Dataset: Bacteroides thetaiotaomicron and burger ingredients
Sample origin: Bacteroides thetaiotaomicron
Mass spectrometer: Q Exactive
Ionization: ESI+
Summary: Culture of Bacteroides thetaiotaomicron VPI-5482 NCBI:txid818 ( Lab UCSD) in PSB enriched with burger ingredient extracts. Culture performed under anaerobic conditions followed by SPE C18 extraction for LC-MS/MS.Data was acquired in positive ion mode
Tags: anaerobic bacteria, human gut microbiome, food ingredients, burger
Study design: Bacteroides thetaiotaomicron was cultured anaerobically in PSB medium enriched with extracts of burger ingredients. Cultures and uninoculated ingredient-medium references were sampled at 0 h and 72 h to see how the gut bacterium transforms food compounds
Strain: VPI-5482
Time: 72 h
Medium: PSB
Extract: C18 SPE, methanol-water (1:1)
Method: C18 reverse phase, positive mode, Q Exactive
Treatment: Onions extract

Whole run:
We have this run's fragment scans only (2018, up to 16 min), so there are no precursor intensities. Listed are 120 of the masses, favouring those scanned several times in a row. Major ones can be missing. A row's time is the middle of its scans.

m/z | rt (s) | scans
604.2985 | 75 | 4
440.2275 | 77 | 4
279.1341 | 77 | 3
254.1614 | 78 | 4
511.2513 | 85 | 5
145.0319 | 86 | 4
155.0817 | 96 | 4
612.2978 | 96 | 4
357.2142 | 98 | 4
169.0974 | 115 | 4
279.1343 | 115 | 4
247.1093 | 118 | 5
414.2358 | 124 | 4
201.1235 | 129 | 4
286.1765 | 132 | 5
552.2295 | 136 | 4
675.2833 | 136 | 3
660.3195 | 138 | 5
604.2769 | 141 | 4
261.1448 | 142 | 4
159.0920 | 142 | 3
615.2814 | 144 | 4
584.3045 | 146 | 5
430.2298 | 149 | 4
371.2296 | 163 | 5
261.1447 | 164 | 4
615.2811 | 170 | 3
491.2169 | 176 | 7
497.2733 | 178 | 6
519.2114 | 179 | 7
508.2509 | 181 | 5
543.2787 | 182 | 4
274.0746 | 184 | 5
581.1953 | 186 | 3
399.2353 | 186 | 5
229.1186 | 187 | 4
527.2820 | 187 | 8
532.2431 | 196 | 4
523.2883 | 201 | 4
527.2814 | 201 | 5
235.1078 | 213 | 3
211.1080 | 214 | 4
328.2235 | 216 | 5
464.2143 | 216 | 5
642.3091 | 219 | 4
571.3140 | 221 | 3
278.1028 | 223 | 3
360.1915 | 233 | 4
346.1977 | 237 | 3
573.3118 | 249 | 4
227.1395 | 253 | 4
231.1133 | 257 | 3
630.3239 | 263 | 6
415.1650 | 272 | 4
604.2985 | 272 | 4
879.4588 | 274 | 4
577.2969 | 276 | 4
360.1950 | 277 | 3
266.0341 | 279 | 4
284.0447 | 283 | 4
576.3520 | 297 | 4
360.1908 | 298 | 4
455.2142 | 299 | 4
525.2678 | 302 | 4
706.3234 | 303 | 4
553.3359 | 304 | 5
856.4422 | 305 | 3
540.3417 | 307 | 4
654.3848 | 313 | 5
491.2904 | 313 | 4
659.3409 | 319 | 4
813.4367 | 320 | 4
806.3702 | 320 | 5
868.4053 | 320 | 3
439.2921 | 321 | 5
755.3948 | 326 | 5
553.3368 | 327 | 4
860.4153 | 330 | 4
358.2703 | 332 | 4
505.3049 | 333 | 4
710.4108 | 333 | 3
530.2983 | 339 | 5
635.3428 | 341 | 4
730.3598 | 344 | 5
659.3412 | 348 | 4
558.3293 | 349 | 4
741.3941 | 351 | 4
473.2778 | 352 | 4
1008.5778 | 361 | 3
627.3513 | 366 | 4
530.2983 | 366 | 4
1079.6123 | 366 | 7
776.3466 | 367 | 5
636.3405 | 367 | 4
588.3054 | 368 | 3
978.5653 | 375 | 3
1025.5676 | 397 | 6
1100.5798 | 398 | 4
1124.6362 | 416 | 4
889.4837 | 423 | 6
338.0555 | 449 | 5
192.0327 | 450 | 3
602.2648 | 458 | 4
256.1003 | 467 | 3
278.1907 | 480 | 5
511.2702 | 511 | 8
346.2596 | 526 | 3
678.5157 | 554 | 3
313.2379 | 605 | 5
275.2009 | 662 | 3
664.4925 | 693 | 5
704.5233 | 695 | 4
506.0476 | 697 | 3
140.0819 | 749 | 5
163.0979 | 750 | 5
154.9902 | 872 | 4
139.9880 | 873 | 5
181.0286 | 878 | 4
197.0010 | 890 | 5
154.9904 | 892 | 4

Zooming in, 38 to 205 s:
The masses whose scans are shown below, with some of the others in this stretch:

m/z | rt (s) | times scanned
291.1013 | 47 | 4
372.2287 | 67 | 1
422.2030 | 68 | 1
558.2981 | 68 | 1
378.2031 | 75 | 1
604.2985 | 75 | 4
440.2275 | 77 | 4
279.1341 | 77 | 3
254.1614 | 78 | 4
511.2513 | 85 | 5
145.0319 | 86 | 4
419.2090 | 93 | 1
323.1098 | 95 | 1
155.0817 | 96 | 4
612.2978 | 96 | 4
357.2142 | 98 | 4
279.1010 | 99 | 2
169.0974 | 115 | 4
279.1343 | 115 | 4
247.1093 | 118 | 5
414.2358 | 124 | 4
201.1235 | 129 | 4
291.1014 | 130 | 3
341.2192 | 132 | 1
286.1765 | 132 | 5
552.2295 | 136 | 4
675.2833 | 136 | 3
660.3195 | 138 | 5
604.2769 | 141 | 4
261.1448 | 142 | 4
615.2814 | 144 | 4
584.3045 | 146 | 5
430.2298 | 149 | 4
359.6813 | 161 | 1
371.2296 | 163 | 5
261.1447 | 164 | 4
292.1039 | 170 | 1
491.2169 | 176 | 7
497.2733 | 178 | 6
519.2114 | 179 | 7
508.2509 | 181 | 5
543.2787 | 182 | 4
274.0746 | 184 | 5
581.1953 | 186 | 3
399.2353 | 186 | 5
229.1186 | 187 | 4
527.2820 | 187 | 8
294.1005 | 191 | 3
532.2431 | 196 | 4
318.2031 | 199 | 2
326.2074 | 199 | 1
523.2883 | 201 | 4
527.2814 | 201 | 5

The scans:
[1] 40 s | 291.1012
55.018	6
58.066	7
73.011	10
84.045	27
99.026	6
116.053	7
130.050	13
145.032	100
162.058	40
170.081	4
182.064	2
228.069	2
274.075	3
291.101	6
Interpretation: [M+H]+ of C11H18N2O5S; a weak lead is CC=CSCC(NC(=O)CCC(N)C(=O)O)C(=O)O or something close to it. Confidence 0.51. Class: Carboxylic acids and derivatives.
Candidates for C11H18N2O5S [M+H]+, with the chance of each: 39% CC=CSCC(NC(=O)CCC(N)C(=O)O)C(=O)O; 61% not listed
Peak formulas, by exact mass: 55.018 C3H3O+; 58.066 C3H8N+; 73.011 C3H5S+; 84.045 C4H6NO+; 99.026 C5H7S+; 116.053 C5H10NS+; 130.050 C5H8NO3+; 145.032 C6H9O2S+; 162.058 C6H12NO2S+; 291.101 precursor

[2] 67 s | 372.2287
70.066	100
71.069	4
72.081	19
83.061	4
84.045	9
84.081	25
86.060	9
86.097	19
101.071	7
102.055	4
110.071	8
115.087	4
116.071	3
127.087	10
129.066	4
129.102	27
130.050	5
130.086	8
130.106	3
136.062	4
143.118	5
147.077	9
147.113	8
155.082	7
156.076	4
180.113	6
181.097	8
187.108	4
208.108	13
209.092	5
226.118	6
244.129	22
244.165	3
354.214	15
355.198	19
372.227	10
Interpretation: Tentative formulas, best first: C21H30N3O3+, score 0.54. The first would be C21H29N3O3 as [M+H]+. Under C21H30N3O3+: fragments: 226.118 C10H16N3O3+, 209.092 C10H13N2O3+, 208.108 C10H14N3O2+, 181.097 C9H13N2O2+, 180.113 C9H14N3O+, 155.082 C7H11N2O2+, 147.113 C6H15N2O2+, 147.077 C5H11N2O3+, 143.118 C7H15N2O+, 130.086 C6H12NO2+, 130.050 C5H8NO3+, 129.102 C6H13N2O+, 129.066 C5H9N2O2+, 127.087 C6H11N2O+, 115.087 C5H11N2O+, 110.071 C5H8N3+, 101.071 C4H9N2O+, 86.097 C5H12N+, 86.060 C4H8NO+, 84.081 C5H10N+, 84.045 C4H6NO+, 72.081 C4H10N+, 70.066 C4H8N+. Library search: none.

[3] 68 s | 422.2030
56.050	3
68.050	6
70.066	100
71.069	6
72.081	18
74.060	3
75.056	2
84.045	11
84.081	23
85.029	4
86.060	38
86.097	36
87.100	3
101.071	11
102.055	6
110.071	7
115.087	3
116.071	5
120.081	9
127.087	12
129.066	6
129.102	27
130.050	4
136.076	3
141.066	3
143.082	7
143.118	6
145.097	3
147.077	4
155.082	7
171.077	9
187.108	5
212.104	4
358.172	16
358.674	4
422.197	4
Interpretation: Small ions: 171.077 C7H11N2O3+, 155.082 C7H11N2O2+, 143.118 C7H15N2O+, 143.082 C6H11N2O2+, 129.102 C6H13N2O+, 129.066 C5H9N2O2+, 127.087 C6H11N2O+, 120.081 C8H10N+, 116.071 C5H10NO2+, 110.071 C5H8N3+, 102.055 C4H8NO2+, 101.071 C4H9N2O+, 86.097 C5H12N+, 86.060 C4H8NO+, 84.081 C5H10N+, 84.045 C4H6NO+, 72.081 C4H10N+, 70.066 C4H8N+, 68.050 C4H6N+. Possible markers: 86.097 (leucine or isoleucine immonium), 84.081 (lysine or pipecolate immonium), 70.066 (proline immonium). No formula scored well. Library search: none.

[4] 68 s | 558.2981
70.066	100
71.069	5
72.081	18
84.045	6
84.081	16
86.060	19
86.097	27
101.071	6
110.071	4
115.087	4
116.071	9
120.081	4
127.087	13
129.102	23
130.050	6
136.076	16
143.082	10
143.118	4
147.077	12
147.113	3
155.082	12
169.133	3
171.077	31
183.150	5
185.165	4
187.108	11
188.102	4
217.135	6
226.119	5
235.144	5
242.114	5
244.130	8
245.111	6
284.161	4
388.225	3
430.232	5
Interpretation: Small ions: 171.077 C7H11N2O3+, 155.082 C7H11N2O2+, 147.077 C5H11N2O3+, 143.082 C6H11N2O2+, 136.076 C8H10NO+, 130.050 C5H8NO3+, 129.102 C6H13N2O+, 127.087 C6H11N2O+, 116.071 C5H10NO2+, 101.071 C4H9N2O+, 86.097 C5H12N+, 86.060 C4H8NO+, 84.081 C5H10N+, 84.045 C4H6NO+, 72.081 C4H10N+, 70.066 C4H8N+. Possible markers: 136.076 (tyrosine immonium), 86.097 (leucine or isoleucine immonium), 84.081 (lysine or pipecolate immonium). Tentative formulas, best first: C23H49N3O8PS+, score 0.35; C21H44N5O12+, score 0.09. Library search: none.

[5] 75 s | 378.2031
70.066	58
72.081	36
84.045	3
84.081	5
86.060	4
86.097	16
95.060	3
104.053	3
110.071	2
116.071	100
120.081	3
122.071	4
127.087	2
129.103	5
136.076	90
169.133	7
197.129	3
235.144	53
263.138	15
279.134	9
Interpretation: Likely formula C19H27N3O5 ([M+H]+, ion C19H28N3O5+). Confidence 0.98.
Candidates for C19H27N3O5 [M+H]+, with the chance of each: 27% Val-Tyr-Pro, CC(C)C(N)C(=O)NC(Cc1ccc(O)cc1)C(=O)N1CCCC1C(=O)O; 20% Tyr-Val-Pro, CC(C)C(NC(=O)C(N)Cc1ccc(O)cc1)C(=O)N1CCCC1C(=O)O; 53% not listed
Peak formulas, by exact mass: 70.066 C4H8N+; 72.081 C4H10N+; 84.081 C5H10N+; 86.060 C4H8NO+; 86.097 C5H12N+; 116.071 C5H10NO2+; 129.103 C6H13N2O+; 136.076 C8H10NO+; 169.133 C9H17N2O+; 235.144 C13H19N2O2+; 263.138 C14H19N2O3+; 279.134 C14H19N2O4+ (C5H9NO lost)

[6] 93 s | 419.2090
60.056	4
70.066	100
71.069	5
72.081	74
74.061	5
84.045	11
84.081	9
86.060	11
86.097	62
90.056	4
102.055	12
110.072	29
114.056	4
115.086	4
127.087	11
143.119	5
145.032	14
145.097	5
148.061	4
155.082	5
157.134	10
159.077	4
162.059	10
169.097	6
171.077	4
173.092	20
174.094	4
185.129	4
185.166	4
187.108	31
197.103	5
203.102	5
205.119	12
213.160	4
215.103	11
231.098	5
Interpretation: Small ions: 173.092 C7H13N2O3+, 169.097 C8H13N2O2+, 157.134 C8H17N2O+, 155.082 C7H11N2O2+, 145.097 C6H13N2O2+, 127.087 C6H11N2O+, 110.072 C5H8N3+, 102.055 C4H8NO2+, 86.097 C5H12N+, 86.060 C4H8NO+, 84.081 C5H10N+, 84.045 C4H6NO+, 74.061 C3H8NO+, 72.081 C4H10N+, 70.066 C4H8N+. Possible markers: 110.072 (histidine immonium), 86.097 (leucine or isoleucine immonium), 70.066 (proline immonium). No formula scored well. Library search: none.

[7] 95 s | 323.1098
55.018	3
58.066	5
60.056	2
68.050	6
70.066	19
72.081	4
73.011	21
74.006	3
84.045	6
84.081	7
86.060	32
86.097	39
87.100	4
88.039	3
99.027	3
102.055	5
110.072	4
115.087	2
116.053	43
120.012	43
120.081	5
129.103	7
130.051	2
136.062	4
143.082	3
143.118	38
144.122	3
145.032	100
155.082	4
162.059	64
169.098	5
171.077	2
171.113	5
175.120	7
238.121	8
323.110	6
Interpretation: Likely formula C6H11NO2S ([2M+H]+, ion C12H23N2O4S2+). This ion alone may not settle the call. Confidence 0.75.
Peak formulas, by exact mass: 58.066 C3H8N+; 68.050 C4H6N+; 70.066 C4H8N+; 72.081 C4H10N+; 73.011 C3H5S+; 84.045 C4H6NO+; 84.081 C5H10N+; 86.060 C4H8NO+; 86.097 C5H12N+; 102.055 C4H8NO2+; 116.053 C5H10NS+; 120.012 C3H6NO2S+; 120.081 C8H10N+; 129.103 C6H13N2O+; 143.118 C7H15N2O+; 145.032 C6H9O2S+; 162.059 C6H12NO2S+; 169.098 C8H13N2O2+; 171.113 C8H15N2O2+; 323.110 precursor

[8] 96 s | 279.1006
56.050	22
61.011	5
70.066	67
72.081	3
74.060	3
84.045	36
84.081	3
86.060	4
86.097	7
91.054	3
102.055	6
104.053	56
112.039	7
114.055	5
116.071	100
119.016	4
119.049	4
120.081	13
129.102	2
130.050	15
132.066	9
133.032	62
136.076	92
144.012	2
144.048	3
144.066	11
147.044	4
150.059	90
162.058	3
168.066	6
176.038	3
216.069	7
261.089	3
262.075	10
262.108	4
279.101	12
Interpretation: [M+H]+ of C10H18N2O5S; best candidate, uncertain: gamma-Glutamylmethionine, CSCCC(NC(=O)CCC(N)C(=O)O)C(=O)O. Confidence 0.59. Class: Carboxylic acids and derivatives.
Candidates for C10H18N2O5S [M+H]+, with the chance of each: 59% gamma-Glutamylmethionine, CSCCC(NC(=O)CCC(N)C(=O)O)C(=O)O; 41% not listed
Peak formulas, by exact mass: 56.050 C3H6N+; 61.011 C2H5S+; 70.066 C4H8N+; 84.045 C4H6NO+; 86.060 C4H8NO+; 86.097 C5H12N+; 102.055 C4H8NO2+; 104.053 C4H10NS+; 112.039 C5H6NO2+; 114.055 C5H8NO2+; 116.071 C5H10NO2+; 119.016 C4H7O2S+; 119.049 C8H7O+; 120.081 C8H10N+; 130.050 C5H8NO3+; 132.066 C5H10NO3+; 133.032 C5H9O2S+; 136.076 C8H10NO+; 144.066 C6H10NO3+; 150.059 C5H12NO2S+; 168.066 C8H10NO3+; 216.069 C9H14NO3S+ (CH5NO2 lost); 262.075 C10H16NO5S+ (NH3 lost); 279.101 precursor

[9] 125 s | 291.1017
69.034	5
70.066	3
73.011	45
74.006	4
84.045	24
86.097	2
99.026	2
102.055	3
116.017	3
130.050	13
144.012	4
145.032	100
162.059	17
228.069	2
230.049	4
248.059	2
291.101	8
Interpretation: [M+H]+ of C11H18N2O5S; best candidate, uncertain: CC=CSCC(NC(=O)CCC(N)C(=O)O)C(=O)O. Confidence 0.52. Class: Carboxylic acids and derivatives.
Candidates for C11H18N2O5S [M+H]+, with the chance of each: 52% CC=CSCC(NC(=O)CCC(N)C(=O)O)C(=O)O; 48% not listed
Peak formulas, by exact mass: 69.034 C4H5O+; 73.011 C3H5S+; 84.045 C4H6NO+; 130.050 C5H8NO3+; 145.032 C6H9O2S+; 162.059 C6H12NO2S+; 291.101 precursor

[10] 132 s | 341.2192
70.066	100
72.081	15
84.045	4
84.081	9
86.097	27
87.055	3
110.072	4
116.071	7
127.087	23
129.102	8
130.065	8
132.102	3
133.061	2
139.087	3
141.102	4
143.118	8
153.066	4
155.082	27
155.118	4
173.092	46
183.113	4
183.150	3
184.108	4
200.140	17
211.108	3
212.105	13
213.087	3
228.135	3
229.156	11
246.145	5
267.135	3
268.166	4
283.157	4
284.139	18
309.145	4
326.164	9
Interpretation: Small ions: 173.092 C7H13N2O3+, 155.082 C7H11N2O2+, 143.118 C7H15N2O+, 130.065 C9H8N+, 129.102 C6H13N2O+, 127.087 C6H11N2O+, 116.071 C5H10NO2+, 86.097 C5H12N+, 84.081 C5H10N+, 72.081 C4H10N+, 70.066 C4H8N+. Possible markers: 86.097 (leucine or isoleucine immonium), 70.066 (proline immonium). Tentative formulas, best first: C16H29N4O4+, score 0.14. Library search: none.

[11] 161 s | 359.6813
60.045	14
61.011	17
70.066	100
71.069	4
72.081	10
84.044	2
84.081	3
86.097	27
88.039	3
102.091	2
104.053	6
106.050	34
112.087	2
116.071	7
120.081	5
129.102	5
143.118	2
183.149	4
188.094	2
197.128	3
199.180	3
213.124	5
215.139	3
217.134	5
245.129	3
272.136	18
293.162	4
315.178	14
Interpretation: Small ions: 129.102 C6H13N2O+, 116.071 C5H10NO2+, 106.050 C3H8NO3+, 86.097 C5H12N+, 72.081 C4H10N+, 70.066 C4H8N+, 60.045 C2H6NO+. Possible markers: 86.097 (leucine or isoleucine immonium), 70.066 (proline immonium). No formula scored well. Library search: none.

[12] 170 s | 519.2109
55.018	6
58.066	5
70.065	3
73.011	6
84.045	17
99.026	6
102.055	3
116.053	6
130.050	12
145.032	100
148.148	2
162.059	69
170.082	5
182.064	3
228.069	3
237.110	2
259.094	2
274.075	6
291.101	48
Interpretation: Small ions: 130.050 C5H8NO3+, 84.045 C4H6NO+. Possible markers: 84.045 (glutamate or glutamine fragment). No formula scored well. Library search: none.

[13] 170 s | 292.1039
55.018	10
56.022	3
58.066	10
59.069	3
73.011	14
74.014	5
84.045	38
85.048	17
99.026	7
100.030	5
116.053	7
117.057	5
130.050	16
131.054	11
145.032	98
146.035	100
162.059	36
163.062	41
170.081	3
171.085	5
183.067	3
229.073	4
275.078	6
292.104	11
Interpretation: Losses from the precursor: C5H7NO3 to 163.062, C6H10O5 to 130.050. Small ions: 130.050 C5H8NO3+, 84.045 C4H6NO+, 58.066 C3H8N+, 55.018 C3H3O+. Possible markers: 84.045 (glutamate or glutamine fragment). No formula scored well. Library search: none.

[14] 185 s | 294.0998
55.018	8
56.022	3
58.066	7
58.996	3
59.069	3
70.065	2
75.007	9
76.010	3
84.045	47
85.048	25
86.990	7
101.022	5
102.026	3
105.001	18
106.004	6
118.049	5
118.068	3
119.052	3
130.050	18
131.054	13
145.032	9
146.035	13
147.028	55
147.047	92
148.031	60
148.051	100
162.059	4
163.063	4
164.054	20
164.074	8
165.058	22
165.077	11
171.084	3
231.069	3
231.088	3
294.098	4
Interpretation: Losses from the precursor: C5H7NO3 to 165.058. Small ions: 130.050 C5H8NO3+, 84.045 C4H6NO+, 58.066 C3H8N+, 55.018 C3H3O+. Possible markers: 84.045 (glutamate or glutamine fragment). No formula scored well. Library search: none.

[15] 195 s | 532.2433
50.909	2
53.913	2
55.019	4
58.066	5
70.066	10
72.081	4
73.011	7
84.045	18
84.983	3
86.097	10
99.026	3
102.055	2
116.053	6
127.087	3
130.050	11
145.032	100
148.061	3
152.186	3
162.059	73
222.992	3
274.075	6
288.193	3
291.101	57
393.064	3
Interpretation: Small ions: 130.050 C5H8NO3+, 86.097 C5H12N+, 84.045 C4H6NO+, 70.066 C4H8N+. Possible markers: 84.045 (glutamate or glutamine fragment). Tentative formulas, best first: C21H42NO12S+, score 0.09. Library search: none.

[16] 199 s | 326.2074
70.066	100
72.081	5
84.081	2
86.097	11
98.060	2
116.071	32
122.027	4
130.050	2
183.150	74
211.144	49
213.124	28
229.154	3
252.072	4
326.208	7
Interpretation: [M+H]+ of C16H27N3O4; a weak lead is Ile-Pro-Pro, CCC(C)C(N)C(=O)N1CCCC1C(=O)N1CCCC1C(=O)O or something close to it. Confidence 0.56. Class: Polypeptides.
Peak formulas, by exact mass: 70.066 C4H8N+; 72.081 C4H10N+; 86.097 C5H12N+; 116.071 C5H10NO2+; 183.150 C10H19N2O+; 211.144 C11H19N2O2+; 213.124 C10H17N2O3+; 326.208 precursor

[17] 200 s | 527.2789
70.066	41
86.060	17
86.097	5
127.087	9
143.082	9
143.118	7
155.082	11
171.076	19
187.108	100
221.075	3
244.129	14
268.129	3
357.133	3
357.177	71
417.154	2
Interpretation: Small ions: 171.076 C7H11N2O3+, 155.082 C7H11N2O2+, 143.118 C7H15N2O+, 143.082 C6H11N2O2+, 127.087 C6H11N2O+, 86.097 C5H12N+, 86.060 C4H8NO+, 70.066 C4H8N+. Possible markers: 70.066 (proline immonium). No formula scored well. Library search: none.

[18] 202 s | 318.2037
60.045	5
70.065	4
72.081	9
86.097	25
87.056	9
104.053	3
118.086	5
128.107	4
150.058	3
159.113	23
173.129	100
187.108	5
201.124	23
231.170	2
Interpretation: Likely formula C14H27N3O5 ([M+H]+, ion C14H28N3O5+). Confidence 0.98. Class: Carboxylic acids and derivatives.
Candidates for C14H27N3O5 [M+H]+, with the chance of each: 20% Ser-Val-Ile, CCC(C)C(NC(=O)C(NC(=O)C(N)CO)C(C)C)C(=O)O; 15% Ser-Val-Leu, CC(C)CC(NC(=O)C(NC(=O)C(N)CO)C(C)C)C(=O)O; 7% Ser-Leu-Val, CC(C)CC(NC(=O)C(N)CO)C(=O)NC(C(=O)O)C(C)C; 58% not listed
Peak formulas, by exact mass: 60.045 C2H6NO+; 72.081 C4H10N+; 86.097 C5H12N+; 87.056 C3H7N2O+; 118.086 C5H12NO2+; 159.113 C7H15N2O2+; 173.129 C8H17N2O2+; 187.108 C8H15N2O3+; 201.124 C9H17N2O3+

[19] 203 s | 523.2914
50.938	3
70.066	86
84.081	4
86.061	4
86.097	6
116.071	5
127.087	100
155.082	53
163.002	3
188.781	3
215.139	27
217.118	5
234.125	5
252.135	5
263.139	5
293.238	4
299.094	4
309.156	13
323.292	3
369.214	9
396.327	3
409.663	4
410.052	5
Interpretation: Small ions: 155.082 C7H11N2O2+, 127.087 C6H11N2O+, 116.071 C5H10NO2+, 86.097 C5H12N+, 70.066 C4H8N+. Possible markers: 70.066 (proline immonium). No formula scored well. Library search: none.

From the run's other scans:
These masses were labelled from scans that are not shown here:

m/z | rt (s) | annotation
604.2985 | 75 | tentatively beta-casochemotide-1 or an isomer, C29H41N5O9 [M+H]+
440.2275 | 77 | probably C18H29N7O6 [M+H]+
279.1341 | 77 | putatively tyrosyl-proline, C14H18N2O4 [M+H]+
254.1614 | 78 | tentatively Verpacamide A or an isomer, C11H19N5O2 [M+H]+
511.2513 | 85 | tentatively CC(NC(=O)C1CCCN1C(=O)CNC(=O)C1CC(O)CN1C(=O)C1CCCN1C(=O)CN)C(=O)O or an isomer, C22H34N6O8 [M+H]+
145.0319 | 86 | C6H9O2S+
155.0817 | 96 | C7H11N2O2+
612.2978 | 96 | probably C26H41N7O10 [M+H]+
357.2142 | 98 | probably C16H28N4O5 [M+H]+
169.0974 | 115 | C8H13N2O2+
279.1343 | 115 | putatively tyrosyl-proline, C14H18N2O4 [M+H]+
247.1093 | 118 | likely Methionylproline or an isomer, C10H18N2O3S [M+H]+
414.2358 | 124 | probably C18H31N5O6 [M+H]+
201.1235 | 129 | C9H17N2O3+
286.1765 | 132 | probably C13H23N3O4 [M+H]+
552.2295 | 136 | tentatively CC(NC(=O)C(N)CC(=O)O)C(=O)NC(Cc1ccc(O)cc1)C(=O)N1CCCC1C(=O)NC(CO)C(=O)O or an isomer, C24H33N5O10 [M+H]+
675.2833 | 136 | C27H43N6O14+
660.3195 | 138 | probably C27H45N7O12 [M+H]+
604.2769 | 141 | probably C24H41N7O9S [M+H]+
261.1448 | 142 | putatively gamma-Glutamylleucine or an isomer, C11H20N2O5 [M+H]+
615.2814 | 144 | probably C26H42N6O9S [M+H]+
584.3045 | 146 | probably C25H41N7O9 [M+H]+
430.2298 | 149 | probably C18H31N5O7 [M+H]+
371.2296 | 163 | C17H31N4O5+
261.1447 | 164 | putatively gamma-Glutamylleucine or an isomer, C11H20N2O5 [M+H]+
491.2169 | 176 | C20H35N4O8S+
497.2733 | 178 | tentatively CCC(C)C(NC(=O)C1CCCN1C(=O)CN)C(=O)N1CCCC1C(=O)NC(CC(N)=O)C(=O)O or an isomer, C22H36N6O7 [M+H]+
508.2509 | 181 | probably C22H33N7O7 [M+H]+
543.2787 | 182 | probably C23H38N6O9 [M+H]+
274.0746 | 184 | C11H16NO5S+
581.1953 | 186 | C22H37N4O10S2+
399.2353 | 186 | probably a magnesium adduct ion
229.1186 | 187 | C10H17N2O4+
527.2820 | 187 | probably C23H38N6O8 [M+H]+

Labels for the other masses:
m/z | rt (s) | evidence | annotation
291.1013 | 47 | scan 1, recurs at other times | tentatively CC=CSCC(NC(=O)CCC(N)C(=O)O)C(=O)O or an isomer, C11H18N2O5S [M+H]+ (perhaps background, or a peak's tail)
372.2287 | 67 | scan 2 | no label
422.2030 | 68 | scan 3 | no label
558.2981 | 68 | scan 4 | no label
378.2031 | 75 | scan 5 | probably C19H27N3O5 [M+H]+
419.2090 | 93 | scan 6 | no label
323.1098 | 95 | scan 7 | probably C6H11NO2S [2M+H]+
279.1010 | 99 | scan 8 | tentatively gamma-Glutamylmethionine, C10H18N2O5S [M+H]+
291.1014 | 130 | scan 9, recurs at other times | tentatively CC=CSCC(NC(=O)CCC(N)C(=O)O)C(=O)O, C11H18N2O5S [M+H]+ (perhaps background, or a peak's tail)
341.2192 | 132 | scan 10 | no label
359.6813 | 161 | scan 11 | no label
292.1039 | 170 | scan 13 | no label
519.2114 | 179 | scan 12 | no label
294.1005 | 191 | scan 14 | no label
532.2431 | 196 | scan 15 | no label
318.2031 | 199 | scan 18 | probably C14H27N3O5 [M+H]+
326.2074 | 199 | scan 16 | tentatively Ile-Pro-Pro or an isomer, C16H27N3O4 [M+H]+
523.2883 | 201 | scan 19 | no label
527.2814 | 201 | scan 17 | no label